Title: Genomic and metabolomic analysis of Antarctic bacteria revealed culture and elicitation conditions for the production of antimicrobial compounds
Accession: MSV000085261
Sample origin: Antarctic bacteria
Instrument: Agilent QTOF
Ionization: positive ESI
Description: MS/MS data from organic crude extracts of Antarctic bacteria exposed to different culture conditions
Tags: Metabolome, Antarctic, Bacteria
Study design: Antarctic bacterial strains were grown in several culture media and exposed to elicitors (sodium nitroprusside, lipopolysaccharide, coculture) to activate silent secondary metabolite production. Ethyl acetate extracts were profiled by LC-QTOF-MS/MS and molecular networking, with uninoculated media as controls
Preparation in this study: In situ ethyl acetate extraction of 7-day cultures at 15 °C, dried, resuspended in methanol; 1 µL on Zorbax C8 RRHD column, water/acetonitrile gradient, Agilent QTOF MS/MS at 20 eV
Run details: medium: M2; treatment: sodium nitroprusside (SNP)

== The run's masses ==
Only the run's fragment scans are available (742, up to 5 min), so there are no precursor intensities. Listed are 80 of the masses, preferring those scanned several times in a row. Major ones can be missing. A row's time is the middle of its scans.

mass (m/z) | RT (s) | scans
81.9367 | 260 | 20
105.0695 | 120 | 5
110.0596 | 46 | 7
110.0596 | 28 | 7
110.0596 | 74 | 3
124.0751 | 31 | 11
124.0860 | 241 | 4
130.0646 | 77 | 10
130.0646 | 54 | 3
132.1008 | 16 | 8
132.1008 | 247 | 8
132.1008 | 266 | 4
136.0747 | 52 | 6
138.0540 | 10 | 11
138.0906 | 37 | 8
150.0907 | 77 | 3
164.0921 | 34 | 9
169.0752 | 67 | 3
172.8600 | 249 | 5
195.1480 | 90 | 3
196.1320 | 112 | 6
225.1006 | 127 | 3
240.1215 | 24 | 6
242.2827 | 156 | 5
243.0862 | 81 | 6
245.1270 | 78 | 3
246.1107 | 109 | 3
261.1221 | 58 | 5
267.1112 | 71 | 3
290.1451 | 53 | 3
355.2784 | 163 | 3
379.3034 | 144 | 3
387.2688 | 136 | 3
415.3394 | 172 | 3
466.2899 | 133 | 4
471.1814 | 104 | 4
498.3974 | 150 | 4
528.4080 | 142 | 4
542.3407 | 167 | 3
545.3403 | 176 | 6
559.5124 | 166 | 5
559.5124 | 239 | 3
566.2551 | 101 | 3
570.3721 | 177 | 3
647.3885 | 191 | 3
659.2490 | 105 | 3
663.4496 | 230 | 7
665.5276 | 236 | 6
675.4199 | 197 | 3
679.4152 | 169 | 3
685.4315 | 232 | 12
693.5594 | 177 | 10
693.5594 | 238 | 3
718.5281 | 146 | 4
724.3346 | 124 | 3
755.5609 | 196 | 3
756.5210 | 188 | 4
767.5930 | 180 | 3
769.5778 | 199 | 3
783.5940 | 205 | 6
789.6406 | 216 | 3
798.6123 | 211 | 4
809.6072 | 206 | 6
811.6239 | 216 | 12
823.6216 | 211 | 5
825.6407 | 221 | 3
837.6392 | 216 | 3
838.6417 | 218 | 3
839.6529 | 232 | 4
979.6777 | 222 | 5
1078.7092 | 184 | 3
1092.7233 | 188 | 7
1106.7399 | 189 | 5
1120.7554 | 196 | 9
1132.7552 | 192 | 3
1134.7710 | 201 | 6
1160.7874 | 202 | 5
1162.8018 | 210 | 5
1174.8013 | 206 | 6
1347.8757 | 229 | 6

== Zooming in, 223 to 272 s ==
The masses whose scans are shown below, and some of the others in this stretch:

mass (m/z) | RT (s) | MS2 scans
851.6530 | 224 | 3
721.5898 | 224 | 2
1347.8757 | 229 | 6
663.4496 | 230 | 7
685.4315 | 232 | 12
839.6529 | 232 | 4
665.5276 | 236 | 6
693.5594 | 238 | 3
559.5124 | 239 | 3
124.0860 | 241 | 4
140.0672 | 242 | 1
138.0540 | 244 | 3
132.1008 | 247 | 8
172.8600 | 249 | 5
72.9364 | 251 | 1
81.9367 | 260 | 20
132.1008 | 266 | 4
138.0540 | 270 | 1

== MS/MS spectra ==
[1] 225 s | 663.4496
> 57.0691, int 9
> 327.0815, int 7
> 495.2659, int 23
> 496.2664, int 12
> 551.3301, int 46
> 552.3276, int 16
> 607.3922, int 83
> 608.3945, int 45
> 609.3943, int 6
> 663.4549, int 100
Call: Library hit: Tris(2,4-di-tert-butylphenyl)phosphate; C42H63O4P; [M+H]+; CC(C)(C)c1ccc(OP(=O)(Oc2ccc(C(C)(C)C)cc2C(C)(C)C)Oc2ccc(C(C)(C)C)cc2C(C)(C)C)c(C(C)(C)C)c1.
Fragment ions:
- m/z 495.2659 C30H40O4P+
- m/z 551.3301 C34H48O4P+
- m/z 607.3922 C38H56O4P+ (loss of C4H8)
- m/z 663.4549 C42H64O4P+ precursor

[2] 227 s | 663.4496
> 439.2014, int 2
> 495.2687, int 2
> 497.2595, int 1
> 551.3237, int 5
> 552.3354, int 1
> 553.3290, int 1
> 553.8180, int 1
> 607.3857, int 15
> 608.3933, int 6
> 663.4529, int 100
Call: Likely Tris(2,4-di-tert-butylphenyl)phosphate, CC(C)(C)c1ccc(OP(=O)(Oc2ccc(C(C)(C)C)cc2C(C)(C)C)Oc2ccc(C(C)(C)C)cc2C(C)(C)C)c(C(C)(C)C)c1 (C42H63O4P, [M+H]+). Class: Organic phosphoric acids and derivatives.
Candidates for C42H63O4P [M+H]+, with the chance of each:
- Tris(2,4-di-tert-butylphenyl)phosphate, CC(C)(C)c1ccc(OP(=O)(Oc2ccc(C(C)(C)C)cc2C(C)(C)C)Oc2ccc(C(C)(C)C)cc2C(C)(C)C)c(C(C)(C)C)c1 88%
- none of these 12%
Fragment ions:
- m/z 439.2014 C26H32O4P+
- m/z 495.2687 C30H40O4P+
- m/z 551.3237 C34H48O4P+
- m/z 607.3857 C38H56O4P+ (loss of C4H8)
- m/z 663.4529 C42H64O4P+ precursor

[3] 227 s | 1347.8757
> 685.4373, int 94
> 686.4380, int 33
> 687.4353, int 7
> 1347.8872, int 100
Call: Appears at about the same time as scan 1, and together they fit one molecule, C42H63O4P, as [M+H]+ there and [2M+Na]+ here. That would make the ion C84H126NaO8P2+.

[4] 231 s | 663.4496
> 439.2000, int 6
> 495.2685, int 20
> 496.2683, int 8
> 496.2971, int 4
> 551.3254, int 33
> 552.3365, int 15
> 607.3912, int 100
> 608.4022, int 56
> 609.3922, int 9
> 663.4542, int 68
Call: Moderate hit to Tris(2,4-di-tert-butylphenyl)phosphate, CC(C)(C)c1ccc(OP(=O)(Oc2ccc(C(C)(C)C)cc2C(C)(C)C)Oc2ccc(C(C)(C)C)cc2C(C)(C)C)c(C(C)(C)C)c1; C42H63O4P as [M+H]+. The formula is firmer than the structure. Compound class: Organic phosphoric acids and derivatives.
Fragment ions:
- m/z 439.2000 C26H32O4P+
- m/z 495.2685 C30H40O4P+
- m/z 551.3254 C34H48O4P+
- m/z 607.3912 C38H56O4P+ (loss of C4H8)
- m/z 663.4542 C42H64O4P+ precursor

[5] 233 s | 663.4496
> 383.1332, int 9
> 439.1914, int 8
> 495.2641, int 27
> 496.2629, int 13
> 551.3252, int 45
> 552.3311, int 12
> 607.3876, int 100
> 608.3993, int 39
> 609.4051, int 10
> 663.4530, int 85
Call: Level 3: C42H63O4P | [M+H]+ | Tris(2,4-di-tert-butylphenyl)phosphate or isomer | CC(C)(C)c1ccc(OP(=O)(Oc2ccc(C(C)(C)C)cc2C(C)(C)C)Oc2ccc(C(C)(C)C)cc2C(C)(C)C)c(C(C)(C)C)c1. Compound class: Organic acids and derivatives / Organic phosphoric acids and derivatives.
Fragment ions:
- m/z 495.2641 C30H40O4P+
- m/z 551.3252 C34H48O4P+
- m/z 607.3876 C38H56O4P+ (loss of C4H8)
- m/z 663.4530 C42H64O4P+ precursor

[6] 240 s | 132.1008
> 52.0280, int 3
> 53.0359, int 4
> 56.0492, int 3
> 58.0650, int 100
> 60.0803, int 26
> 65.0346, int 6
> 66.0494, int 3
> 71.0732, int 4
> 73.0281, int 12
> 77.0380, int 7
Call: Ion formula C6H14NO2+; adduct and structure open. Class: Organonitrogen compounds.
Candidates for C6H13NO2 [M+H]+, with the chance of each:
- Beta-alanine betaine, C[N+](C)(C)CCC(=O)[O-] 50%
- none of these 50%
Fragment ions:
- m/z 58.0650 C3H8N+ (loss of C3H6O2)
- m/z 60.0803 C3H10N+ (loss of C3H4O2)
- m/z 73.0281 C3H5O2+ (loss of C3H9N)

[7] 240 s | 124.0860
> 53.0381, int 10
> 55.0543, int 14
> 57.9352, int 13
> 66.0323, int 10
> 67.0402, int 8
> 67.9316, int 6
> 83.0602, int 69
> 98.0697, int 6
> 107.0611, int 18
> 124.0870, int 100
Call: Ion formula C6H10N3+; adduct and structure open.
Fragment ions:
- m/z 53.0381 C4H5+ (loss of C2H5N3)
- m/z 55.0543 C4H7+ (loss of C2H3N3)
- m/z 66.0323 C4H4N+ (loss of C2H6N2)
- m/z 83.0602 C4H7N2+ (loss of C2H3N)
- m/z 98.0697 C4H8N3+ (loss of C2H2)
- m/z 107.0611 C6H7N2+ (loss of NH3)
- m/z 124.0870 C6H10N3+ precursor

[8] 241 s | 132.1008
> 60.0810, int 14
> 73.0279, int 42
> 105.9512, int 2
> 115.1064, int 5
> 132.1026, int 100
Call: C6H14NO2+; most likely C6H13NO2 as [M+H]+. No structure assigned.
Candidates, with the chance of each:
- (2-hydroxy-3-oxopropyl)-trimethylazanium, C[N+](C)(C)CC(O)C=O as [M]+ 15%
- N-propyldioxolan-3-amine, CCCNC1CCOO1 as [M+H]+ 4%
- none of these 81%
Fragment ions:
- m/z 60.0810 C3H10N+ (loss of C3H4O2)
- m/z 73.0279 C3H5O2+ (loss of C3H9N)
- m/z 132.1026 C6H14NO2+ precursor

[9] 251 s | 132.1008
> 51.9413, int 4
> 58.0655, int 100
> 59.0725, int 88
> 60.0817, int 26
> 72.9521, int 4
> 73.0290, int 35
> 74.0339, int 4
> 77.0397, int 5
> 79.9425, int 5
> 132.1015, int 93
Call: Ion formula C6H14NO2+; adduct and structure open.
Candidates for C6H13NO2 [M+H]+, with the chance of each:
- Beta-alanine betaine, C[N+](C)(C)CCC(=O)[O-] 53%
- none of these 47%
Fragment ions:
- m/z 58.0655 C3H8N+ (loss of C3H6O2)
- m/z 60.0817 C3H10N+ (loss of C3H4O2)
- m/z 73.0290 C3H5O2+ (loss of C3H9N)
- m/z 132.1015 C6H14NO2+ precursor

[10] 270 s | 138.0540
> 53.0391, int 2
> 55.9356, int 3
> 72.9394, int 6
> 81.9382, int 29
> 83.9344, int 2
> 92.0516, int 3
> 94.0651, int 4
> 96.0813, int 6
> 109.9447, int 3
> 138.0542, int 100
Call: Ion formula C7H8NO2+; adduct and structure open. A better scan would help confirm this.

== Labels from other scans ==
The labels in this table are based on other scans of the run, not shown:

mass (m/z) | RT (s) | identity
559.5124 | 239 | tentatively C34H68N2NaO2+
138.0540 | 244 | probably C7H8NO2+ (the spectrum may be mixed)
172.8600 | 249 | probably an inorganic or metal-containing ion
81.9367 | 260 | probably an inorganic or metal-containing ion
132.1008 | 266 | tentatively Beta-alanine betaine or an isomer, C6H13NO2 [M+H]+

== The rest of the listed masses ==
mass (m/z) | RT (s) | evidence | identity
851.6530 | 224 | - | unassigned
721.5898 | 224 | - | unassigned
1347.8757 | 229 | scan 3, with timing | probably [2M+Na]+ of the molecule that gives 663.4496 (putatively Tris(2,4-di-tert-butylphenyl)phosphate), usually a lab contaminant
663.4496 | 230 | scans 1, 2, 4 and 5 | putatively Tris(2,4-di-tert-butylphenyl)phosphate, C42H63O4P [M+H]+, usually a lab contaminant
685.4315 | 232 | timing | probably [M+Na]+ of the molecule that gives 663.4496 (putatively Tris(2,4-di-tert-butylphenyl)phosphate), usually a lab contaminant
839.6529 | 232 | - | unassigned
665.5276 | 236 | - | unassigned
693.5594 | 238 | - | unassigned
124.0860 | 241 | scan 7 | C6H10N3+
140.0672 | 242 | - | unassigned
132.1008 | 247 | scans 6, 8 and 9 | probably C6H13NO2 [M+H]+
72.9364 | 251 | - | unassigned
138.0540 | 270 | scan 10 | probably C7H8NO2+

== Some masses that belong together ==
- At 230 s, 3 masses probably come from one molecule, putatively Tris(2,4-di-tert-butylphenyl)phosphate (C42H63O4P), usually a lab contaminant: 663.4496 [M+H]+, 685.4315 [M+Na]+ and 1347.8757 [2M+Na]+.